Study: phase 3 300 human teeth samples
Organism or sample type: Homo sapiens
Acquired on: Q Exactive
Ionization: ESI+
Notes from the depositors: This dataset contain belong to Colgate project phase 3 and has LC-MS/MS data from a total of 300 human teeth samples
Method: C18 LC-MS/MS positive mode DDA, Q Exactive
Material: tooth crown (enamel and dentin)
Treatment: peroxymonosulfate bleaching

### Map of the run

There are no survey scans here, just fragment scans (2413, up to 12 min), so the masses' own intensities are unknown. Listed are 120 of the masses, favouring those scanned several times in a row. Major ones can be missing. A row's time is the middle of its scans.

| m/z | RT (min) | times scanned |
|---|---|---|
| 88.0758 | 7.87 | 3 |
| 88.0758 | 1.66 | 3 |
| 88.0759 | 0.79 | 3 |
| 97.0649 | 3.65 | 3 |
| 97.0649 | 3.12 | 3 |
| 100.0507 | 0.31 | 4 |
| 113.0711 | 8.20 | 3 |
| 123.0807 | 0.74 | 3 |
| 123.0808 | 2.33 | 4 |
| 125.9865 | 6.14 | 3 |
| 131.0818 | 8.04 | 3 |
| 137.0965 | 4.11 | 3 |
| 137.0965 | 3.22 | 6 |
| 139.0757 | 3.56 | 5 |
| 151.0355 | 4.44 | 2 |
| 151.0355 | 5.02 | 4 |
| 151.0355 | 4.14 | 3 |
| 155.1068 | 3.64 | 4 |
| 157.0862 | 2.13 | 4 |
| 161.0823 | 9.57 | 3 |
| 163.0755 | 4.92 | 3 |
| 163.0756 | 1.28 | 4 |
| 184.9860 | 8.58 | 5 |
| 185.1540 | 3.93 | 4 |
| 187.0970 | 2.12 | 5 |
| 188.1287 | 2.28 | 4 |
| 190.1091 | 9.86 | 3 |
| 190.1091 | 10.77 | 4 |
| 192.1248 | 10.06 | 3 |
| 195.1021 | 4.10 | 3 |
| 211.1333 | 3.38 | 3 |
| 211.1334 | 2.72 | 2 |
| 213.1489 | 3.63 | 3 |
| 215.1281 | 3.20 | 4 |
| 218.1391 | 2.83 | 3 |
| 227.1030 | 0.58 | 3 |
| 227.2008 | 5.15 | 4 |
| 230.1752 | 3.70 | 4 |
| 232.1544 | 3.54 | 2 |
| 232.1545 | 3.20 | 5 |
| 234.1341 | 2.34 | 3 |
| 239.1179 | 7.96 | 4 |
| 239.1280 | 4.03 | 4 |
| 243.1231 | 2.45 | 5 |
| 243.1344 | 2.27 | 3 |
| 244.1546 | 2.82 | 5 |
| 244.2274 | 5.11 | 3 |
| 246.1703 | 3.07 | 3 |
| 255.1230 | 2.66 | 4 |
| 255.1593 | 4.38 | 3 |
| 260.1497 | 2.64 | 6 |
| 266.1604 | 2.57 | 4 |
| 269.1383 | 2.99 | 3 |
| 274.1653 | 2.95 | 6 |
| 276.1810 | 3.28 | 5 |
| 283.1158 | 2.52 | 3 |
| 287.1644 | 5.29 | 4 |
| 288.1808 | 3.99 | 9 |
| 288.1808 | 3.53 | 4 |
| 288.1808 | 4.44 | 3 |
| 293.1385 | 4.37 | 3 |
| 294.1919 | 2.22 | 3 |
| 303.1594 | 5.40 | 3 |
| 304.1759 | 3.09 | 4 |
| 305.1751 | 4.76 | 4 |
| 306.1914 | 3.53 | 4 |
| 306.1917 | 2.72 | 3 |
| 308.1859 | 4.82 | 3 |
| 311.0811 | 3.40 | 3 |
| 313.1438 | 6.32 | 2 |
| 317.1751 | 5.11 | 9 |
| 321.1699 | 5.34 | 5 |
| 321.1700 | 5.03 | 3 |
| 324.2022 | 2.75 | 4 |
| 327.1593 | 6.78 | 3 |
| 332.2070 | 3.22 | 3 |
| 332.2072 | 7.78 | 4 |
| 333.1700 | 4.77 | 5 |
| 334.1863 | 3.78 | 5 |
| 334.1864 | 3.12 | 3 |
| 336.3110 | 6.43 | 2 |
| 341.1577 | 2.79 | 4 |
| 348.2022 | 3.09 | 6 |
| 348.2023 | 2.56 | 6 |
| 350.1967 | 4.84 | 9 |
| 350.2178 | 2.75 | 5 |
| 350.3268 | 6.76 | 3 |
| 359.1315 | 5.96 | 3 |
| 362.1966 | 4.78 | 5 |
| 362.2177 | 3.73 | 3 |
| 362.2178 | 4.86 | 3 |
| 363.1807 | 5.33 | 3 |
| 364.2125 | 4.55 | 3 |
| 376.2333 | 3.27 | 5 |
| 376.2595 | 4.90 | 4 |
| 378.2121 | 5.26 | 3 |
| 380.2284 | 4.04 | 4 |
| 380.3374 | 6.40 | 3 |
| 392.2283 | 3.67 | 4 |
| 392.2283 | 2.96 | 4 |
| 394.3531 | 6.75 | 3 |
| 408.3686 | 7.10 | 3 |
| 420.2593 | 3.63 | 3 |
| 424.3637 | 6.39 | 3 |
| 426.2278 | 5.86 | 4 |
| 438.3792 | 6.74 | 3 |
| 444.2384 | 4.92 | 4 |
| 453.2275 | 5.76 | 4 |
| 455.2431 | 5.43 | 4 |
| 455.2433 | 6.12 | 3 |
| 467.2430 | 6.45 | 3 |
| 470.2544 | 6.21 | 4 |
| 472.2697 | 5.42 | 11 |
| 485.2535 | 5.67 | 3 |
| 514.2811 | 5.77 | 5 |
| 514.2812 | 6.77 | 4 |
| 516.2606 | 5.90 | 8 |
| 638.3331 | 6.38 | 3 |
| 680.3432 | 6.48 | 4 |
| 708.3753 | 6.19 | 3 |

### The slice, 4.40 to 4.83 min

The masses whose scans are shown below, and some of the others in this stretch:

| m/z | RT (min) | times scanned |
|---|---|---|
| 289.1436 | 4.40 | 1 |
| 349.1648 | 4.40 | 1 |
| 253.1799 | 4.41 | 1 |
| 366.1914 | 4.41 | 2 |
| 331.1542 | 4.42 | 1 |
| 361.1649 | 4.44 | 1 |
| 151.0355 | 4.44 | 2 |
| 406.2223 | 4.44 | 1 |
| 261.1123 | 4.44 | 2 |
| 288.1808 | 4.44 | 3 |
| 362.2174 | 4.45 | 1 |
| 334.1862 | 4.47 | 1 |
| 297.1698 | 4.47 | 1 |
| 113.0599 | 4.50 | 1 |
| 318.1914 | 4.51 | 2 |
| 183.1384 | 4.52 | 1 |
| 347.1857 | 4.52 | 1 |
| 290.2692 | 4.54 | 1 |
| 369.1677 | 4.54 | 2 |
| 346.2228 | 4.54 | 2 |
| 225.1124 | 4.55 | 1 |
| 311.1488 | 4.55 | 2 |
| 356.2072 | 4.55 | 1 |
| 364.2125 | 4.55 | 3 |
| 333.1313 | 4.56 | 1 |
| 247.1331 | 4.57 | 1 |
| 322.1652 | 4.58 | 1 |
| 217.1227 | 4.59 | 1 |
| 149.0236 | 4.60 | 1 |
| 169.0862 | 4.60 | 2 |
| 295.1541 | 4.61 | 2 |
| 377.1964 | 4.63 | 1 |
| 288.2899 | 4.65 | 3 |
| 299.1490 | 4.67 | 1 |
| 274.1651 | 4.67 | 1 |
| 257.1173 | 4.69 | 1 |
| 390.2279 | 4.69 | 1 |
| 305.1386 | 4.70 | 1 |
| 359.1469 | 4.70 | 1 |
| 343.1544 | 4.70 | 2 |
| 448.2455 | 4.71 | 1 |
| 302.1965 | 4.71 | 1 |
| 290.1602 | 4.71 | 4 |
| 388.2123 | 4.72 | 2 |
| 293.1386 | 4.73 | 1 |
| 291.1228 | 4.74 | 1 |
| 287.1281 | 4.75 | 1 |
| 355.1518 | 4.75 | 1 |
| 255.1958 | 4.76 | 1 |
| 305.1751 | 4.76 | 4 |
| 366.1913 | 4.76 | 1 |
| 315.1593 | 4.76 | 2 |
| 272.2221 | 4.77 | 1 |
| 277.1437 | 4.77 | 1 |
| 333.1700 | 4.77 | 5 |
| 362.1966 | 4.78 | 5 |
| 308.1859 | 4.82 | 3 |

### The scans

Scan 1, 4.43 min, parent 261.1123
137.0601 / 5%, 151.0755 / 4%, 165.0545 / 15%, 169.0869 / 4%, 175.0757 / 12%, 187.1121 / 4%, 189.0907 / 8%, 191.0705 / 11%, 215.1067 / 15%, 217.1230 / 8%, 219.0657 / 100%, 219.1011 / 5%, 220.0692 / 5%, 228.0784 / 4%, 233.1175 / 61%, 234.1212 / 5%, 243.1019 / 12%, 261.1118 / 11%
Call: Ion formula C15H17O4+; adduct and structure open. Confidence 1.00.

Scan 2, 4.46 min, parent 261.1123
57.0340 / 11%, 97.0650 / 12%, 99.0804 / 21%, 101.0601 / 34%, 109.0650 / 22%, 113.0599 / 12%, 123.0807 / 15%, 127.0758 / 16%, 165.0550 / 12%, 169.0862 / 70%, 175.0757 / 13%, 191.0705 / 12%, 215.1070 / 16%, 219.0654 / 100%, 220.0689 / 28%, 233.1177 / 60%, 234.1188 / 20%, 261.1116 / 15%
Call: Fragment formulas: 233.1177 C14H17O3+, 219.0654 C12H11O4+, 169.0862 C9H13O3+, 101.0601 C5H9O2+. Ion formula C15H17O4+; adduct and structure open. Confidence 1.00.

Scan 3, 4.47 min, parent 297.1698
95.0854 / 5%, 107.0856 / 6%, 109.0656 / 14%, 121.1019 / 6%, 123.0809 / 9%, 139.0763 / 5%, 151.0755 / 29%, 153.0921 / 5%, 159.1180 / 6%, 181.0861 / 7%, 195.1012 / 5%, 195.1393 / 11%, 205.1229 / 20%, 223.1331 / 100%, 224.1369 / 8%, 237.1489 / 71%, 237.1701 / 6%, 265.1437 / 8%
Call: Likely formula C16H24O5 ([M+H]+, ion C16H25O5+). Confidence 0.77.

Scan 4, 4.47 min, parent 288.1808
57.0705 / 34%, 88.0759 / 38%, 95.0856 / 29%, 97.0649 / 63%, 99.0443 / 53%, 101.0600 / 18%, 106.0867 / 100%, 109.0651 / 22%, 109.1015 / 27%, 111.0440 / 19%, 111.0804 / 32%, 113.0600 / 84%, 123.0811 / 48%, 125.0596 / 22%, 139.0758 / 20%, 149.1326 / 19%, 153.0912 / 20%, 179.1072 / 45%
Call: Ion formula C14H26NO5+; adduct and structure open. Confidence 1.00.

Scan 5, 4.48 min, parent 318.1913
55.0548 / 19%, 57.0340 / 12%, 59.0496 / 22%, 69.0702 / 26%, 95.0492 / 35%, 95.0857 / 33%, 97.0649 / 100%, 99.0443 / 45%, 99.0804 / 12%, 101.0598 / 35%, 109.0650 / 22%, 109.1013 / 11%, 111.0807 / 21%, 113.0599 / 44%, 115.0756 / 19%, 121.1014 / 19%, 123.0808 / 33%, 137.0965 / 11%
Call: Likely formula C15H24O6 ([M+NH4]+, ion C15H28NO6+). Confidence 0.92.

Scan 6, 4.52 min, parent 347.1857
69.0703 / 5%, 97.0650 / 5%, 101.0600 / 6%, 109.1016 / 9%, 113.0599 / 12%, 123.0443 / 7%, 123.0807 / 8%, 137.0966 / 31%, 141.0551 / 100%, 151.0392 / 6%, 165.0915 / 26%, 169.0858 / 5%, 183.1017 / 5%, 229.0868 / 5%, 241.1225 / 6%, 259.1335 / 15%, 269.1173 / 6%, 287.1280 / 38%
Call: Fragments: 287.1280 C17H19O4+, 165.0915 C10H13O2+, 141.0551 C7H9O3+, 137.0966 C9H13O+. Ion formula C20H27O5+; adduct and structure open. Confidence 0.98.

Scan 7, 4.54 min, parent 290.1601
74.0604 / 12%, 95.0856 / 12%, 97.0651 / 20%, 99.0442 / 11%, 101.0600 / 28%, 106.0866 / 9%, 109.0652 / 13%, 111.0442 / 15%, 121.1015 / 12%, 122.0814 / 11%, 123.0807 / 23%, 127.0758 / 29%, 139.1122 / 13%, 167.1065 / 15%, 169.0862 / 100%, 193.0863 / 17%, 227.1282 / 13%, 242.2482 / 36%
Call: Likely formula C13H20O6 ([M+NH4]+, ion C13H24NO6+). Confidence 0.91.

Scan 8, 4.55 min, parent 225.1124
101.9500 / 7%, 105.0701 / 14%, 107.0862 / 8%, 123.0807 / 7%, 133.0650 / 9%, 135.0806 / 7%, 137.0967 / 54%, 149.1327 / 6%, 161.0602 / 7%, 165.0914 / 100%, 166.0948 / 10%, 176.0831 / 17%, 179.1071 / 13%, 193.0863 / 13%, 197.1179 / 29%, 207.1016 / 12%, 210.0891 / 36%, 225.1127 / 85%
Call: Assigned product ions: 197.1179 C11H17O3+, 165.0914 C10H13O2+, 137.0967 C9H13O+. Likely formula C12H16O4 ([M+H]+, ion C12H17O4+). Confidence 0.98.
Ranked candidates for C12H16O4 [M+H]+: 18% COC1=C(C)C(=O)C(OC)=C(C(C)C)C1=O; 5% COC1=C(OC)C(=O)C(C(C)C)=C(C)C1=O; 77% not listed

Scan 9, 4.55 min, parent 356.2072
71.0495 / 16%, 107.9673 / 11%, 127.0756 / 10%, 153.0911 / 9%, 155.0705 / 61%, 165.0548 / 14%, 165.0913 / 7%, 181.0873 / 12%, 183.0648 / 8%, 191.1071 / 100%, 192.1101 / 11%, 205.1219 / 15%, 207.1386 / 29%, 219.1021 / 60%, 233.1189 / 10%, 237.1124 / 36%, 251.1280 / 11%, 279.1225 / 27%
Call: Fragments: 191.1071 C12H15O2+, 155.0705 C8H11O3+. Tentative composition C18H30NO6+. Confidence 0.58.

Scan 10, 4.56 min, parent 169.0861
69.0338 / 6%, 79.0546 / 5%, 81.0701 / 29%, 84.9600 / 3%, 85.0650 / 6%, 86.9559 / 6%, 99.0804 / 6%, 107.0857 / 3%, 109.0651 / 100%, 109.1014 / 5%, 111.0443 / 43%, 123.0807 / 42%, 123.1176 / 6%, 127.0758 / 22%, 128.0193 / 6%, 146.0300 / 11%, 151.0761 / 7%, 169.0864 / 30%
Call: Assigned product ions: 127.0758 C7H11O2+, 111.0443 C6H7O2+, 109.0651 C7H9O+, 81.0701 C6H9+. Ion formula C9H13O3+; adduct and structure open. Confidence 1.00.

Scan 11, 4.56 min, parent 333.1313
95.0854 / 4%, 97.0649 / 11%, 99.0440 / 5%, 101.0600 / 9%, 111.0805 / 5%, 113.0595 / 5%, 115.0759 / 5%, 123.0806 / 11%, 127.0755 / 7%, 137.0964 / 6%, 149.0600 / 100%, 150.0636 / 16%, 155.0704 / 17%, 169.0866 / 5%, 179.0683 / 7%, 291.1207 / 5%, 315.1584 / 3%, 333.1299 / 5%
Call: Tentative composition C16H22NaO6+. Confidence 0.81.

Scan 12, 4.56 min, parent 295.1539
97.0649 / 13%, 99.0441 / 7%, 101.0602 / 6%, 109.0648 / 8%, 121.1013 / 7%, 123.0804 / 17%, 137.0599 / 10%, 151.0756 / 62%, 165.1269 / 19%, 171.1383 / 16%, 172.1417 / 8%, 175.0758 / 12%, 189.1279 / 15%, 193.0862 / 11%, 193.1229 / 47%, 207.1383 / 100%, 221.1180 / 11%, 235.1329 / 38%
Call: Assigned product ions: 207.1383 C13H19O2+, 193.1229 C12H17O2+, 151.0756 C9H11O2+. Likely formula C16H22O5 ([M+H]+, ion C16H23O5+). Confidence 0.91.

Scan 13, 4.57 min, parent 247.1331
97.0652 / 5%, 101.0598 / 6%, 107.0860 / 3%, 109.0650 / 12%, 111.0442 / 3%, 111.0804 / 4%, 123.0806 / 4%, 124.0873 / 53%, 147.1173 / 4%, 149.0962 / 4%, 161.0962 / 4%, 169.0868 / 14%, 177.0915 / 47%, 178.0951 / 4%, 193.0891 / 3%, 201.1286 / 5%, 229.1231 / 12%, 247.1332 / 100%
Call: Peaks explained: 177.0915 C11H13O2+, 169.0868 C9H13O3+. Ion formula C15H19O3+; adduct and structure open. Confidence 0.98.
Ranked candidates for C15H18O3 [M+H]+: 11% enokipodin B, CC1=CC(=O)C(C2(C)CCC(=O)C2(C)C)=CC1=O; 3% chiloscypha-2,7,9-trione, C=C(C)C(=O)C1CC(=O)C2=CC(=O)CC(C)C21C; 3% CC1=CC(=O)CC(C)CC(=O)c2c(C)coc2C1; 83% not listed

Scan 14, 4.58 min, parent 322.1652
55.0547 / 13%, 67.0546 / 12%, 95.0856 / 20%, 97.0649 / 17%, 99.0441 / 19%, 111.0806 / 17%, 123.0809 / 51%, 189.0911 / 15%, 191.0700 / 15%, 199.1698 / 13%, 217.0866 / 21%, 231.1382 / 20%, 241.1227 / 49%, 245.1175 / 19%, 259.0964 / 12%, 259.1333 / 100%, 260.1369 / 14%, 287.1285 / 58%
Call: Fragment formulas: 287.1285 C17H19O4+, 259.1333 C16H19O3+, 241.1227 C16H17O2+. Likely formula C17H20O5 ([M+NH4]+, ion C17H24NO5+). Confidence 0.99.

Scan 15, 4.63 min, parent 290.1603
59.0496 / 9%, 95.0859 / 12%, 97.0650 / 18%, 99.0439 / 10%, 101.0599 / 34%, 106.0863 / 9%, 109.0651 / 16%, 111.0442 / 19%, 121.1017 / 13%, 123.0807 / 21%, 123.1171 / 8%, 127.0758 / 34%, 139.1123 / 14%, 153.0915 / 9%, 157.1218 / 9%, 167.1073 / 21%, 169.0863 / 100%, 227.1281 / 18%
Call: Likely formula C13H20O6 ([M+NH4]+, ion C13H24NO6+). Confidence 0.92.

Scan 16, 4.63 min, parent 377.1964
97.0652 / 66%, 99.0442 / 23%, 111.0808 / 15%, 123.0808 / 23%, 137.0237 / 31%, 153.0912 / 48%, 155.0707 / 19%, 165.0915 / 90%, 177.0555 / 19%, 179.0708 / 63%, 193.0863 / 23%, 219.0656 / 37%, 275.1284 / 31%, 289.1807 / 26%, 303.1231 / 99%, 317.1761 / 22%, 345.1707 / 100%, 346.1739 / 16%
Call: Likely formula C21H28O6 ([M+H]+, ion C21H29O6+). Confidence 0.95.

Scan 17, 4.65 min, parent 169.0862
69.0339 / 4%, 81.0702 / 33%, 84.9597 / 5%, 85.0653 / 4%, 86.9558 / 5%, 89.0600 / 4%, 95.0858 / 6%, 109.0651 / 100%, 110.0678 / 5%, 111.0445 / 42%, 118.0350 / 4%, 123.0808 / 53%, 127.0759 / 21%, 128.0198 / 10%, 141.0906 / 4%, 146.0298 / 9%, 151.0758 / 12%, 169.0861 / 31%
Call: Ion formula C9H13O3+; adduct and structure open. Confidence 1.00.

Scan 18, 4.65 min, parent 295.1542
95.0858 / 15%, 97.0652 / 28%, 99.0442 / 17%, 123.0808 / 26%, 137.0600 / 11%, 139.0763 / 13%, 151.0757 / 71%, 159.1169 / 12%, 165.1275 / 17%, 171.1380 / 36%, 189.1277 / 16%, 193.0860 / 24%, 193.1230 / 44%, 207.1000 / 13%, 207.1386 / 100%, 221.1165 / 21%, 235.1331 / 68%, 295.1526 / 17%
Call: Likely formula C16H22O5 ([M+H]+, ion C16H23O5+). Confidence 0.89.

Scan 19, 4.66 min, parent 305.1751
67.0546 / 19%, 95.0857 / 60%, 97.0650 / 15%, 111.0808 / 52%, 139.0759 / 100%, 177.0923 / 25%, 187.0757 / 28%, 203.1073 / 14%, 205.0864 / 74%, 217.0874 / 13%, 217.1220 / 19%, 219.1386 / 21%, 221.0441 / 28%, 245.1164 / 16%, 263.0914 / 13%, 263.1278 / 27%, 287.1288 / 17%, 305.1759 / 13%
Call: Ion formula C18H25O4+; adduct and structure open. Confidence 0.97.

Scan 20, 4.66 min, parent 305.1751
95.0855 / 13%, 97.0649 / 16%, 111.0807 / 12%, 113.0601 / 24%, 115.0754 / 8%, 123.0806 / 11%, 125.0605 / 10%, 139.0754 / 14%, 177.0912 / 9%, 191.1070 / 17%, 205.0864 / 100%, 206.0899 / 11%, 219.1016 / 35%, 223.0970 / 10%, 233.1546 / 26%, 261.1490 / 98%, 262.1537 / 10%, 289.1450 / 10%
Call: Ion formula C18H25O4+; adduct and structure open. Confidence 0.93.

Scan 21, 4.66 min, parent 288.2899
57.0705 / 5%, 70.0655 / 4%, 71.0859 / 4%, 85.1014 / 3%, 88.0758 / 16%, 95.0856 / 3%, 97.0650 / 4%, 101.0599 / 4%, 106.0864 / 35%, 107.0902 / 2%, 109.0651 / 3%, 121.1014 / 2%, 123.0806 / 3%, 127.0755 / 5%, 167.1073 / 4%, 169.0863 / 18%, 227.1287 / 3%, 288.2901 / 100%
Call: Assigned ions: 101.0599 C5H9O2+, 97.0650 C6H9O+, 95.0856 C7H11+, 85.1014 C6H13+, 71.0859 C5H11+, 57.0705 C4H9+. Ion formula C17H38NO2+; adduct and structure open. Confidence 1.00.

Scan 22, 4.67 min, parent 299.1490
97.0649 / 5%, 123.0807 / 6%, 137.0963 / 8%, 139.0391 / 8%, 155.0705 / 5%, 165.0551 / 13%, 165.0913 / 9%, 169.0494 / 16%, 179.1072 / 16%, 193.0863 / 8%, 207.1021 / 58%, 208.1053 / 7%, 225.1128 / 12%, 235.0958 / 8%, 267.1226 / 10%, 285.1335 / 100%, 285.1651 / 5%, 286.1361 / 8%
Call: Fragments: 285.1335 C14H21O6+, 207.1021 C12H15O3+. Tentative composition C15H23O6+. Confidence 0.81.

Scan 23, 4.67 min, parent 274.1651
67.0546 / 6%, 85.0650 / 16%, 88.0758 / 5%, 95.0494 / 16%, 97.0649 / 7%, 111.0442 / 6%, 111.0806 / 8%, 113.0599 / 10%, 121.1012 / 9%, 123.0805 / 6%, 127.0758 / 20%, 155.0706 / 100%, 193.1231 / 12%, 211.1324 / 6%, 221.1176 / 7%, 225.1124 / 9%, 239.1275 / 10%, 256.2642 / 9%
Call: Assigned ions: 193.1231 C12H17O2+, 155.0706 C8H11O3+, 127.0758 C7H11O2+, 113.0599 C6H9O2+, 95.0494 C6H7O+, 85.0650 C5H9O+. Likely formula C13H20O5 ([M+NH4]+, ion C13H24NO5+). Confidence 0.99.

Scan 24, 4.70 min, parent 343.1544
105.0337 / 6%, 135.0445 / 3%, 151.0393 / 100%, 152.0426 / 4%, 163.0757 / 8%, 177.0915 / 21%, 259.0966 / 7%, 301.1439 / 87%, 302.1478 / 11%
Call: Ion formula C20H23O5+; adduct and structure open. Confidence 1.00. Likely class: Benzene and substituted derivatives.

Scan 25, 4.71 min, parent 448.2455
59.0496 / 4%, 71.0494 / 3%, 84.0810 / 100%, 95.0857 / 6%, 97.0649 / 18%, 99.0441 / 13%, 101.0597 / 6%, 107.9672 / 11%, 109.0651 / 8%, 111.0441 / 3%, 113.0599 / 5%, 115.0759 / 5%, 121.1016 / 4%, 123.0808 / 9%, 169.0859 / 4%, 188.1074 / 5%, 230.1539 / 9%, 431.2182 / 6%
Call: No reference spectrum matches. Candidate ion formulas, none certain: C23H34N3O6+, score 0.75. If right, neutral C23H33N3O6, [M+H]+. Small ions: 109.0651 C7H9O+, 99.0441 C5H7O2+, 97.0649 C6H9O+, 95.0857 C7H11+, 84.0810 C5H10N+. Commonly read as 84.0810 (lysine or pipecolate immonium), though other structures fit.

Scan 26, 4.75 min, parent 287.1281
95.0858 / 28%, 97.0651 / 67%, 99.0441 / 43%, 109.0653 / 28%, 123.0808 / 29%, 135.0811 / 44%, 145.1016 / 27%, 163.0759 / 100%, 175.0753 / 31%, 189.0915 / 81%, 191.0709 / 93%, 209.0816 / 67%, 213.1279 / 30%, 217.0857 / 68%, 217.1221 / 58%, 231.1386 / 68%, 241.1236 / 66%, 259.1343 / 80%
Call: Fragment formulas: 259.1343 C16H19O3+, 191.0709 C11H11O3+, 189.0915 C12H13O2+, 163.0759 C10H11O2+. Ion formula C17H19O4+; adduct and structure open. Confidence 0.99.

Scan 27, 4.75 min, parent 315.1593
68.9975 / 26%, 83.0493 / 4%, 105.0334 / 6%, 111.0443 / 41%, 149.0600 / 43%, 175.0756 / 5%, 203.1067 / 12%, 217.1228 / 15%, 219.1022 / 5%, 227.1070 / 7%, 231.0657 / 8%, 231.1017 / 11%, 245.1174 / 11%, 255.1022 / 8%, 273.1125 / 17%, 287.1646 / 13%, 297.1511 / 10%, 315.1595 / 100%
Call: Ion formula C19H23O4+; adduct and structure open. Confidence 1.00.

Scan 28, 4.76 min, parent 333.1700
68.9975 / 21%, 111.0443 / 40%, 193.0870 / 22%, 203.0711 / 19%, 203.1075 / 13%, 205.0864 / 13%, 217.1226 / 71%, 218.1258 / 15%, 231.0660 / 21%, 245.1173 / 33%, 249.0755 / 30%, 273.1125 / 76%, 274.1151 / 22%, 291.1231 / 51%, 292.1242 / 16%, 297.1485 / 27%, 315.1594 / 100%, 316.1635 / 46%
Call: Fragments: 315.1594 C19H23O4+, 291.1231 C16H19O5+, 273.1125 C16H17O4+, 245.1173 C15H17O3+, 217.1226 C14H17O2+, 111.0443 C6H7O2+. Ion formula C19H25O5+; adduct and structure open. Confidence 1.00.

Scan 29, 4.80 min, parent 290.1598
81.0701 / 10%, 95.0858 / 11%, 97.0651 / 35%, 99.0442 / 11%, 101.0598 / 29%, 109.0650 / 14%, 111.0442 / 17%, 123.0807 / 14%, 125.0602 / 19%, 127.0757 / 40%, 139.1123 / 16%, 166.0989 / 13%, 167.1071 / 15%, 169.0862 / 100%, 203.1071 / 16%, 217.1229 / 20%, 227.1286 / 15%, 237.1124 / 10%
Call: Likely formula C13H20O6 ([M+NH4]+, ion C13H24NO6+). Confidence 0.90.

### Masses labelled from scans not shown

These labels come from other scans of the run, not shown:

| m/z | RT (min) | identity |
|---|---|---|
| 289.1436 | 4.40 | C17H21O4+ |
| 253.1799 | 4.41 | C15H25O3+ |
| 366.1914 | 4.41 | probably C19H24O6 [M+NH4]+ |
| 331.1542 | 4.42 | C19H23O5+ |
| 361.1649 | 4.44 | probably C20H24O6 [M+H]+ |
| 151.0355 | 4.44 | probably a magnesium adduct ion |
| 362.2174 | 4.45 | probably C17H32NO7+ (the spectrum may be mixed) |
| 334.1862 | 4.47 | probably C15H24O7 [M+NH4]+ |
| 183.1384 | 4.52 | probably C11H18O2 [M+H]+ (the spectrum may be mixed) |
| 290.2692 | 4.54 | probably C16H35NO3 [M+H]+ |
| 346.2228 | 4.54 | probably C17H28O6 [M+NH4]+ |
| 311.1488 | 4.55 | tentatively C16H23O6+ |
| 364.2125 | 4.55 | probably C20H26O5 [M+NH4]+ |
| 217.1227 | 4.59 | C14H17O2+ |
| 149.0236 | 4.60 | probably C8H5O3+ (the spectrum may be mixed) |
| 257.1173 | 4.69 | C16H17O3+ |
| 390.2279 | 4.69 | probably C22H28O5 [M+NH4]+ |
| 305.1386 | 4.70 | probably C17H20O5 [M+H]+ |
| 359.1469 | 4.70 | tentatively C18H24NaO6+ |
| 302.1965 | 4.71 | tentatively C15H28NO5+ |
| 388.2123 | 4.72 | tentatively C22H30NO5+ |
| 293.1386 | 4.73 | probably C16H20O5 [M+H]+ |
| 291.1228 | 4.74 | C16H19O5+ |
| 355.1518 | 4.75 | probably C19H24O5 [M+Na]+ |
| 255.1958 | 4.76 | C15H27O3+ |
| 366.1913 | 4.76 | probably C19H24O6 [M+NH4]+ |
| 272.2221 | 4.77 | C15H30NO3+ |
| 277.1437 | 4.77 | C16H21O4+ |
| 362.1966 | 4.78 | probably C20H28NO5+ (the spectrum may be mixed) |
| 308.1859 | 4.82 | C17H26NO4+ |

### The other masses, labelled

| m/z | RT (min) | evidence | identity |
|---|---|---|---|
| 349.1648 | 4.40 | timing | probably [M+H]+ of the molecule that gives 366.1914 (C19H24O6) |
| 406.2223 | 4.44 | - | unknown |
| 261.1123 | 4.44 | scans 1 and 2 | C15H17O4+ |
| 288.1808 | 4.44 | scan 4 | C14H26NO5+ |
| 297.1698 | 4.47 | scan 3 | probably C16H24O5 [M+H]+ |
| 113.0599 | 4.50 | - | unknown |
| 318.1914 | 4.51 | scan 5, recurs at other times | probably C15H24O6 [M+NH4]+ (perhaps background, or a peak's tail) |
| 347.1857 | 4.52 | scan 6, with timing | probably [M+H]+ of the molecule that gives 364.2125 (C20H26O5) |
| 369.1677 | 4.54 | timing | probably [M+Na]+ of the molecule that gives 364.2125 (C20H26O5) |
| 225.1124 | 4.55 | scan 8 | probably C12H16O4 [M+H]+ |
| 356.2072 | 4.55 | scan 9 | tentatively C18H30NO6+ |
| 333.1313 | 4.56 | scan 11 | tentatively C16H22NaO6+ |
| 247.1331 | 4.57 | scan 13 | C15H19O3+ |
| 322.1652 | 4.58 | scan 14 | probably C17H20O5 [M+NH4]+ |
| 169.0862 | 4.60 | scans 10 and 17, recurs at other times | C9H13O3+ (perhaps background, or a peak's tail) |
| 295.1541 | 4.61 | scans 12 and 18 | probably C16H22O5 [M+H]+ |
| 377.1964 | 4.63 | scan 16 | probably C21H28O6 [M+H]+ |
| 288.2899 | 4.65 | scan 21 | C17H38NO2+ |
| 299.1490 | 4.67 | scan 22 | tentatively C15H23O6+ |
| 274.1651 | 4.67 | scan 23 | probably C13H20O5 [M+NH4]+ |
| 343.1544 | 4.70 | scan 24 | C20H23O5+ |
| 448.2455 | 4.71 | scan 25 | unknown |
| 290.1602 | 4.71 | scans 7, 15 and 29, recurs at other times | probably C13H20O6 [M+NH4]+ (perhaps background, or a peak's tail) |
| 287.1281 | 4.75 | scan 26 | C17H19O4+ |
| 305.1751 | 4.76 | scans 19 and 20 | C18H25O4+ |
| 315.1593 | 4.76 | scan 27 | C19H23O4+ |
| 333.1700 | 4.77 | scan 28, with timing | probably [M+H]+ of the molecule that gives 355.1518 (C19H24O5) |

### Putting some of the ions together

- At 4.41 min, 2 masses probably come from one molecule, C19H24O6: 366.1914 [M+NH4]+ and 349.1648 [M+H]+.
- At 4.55 min, 3 masses probably come from one molecule, C20H26O5: 364.2125 [M+NH4]+, 347.1857 [M+H]+ and 369.1677 [M+Na]+.
- At 4.75 min, 2 masses probably come from one molecule, C19H24O5: 355.1518 [M+Na]+ and 333.1700 [M+H]+.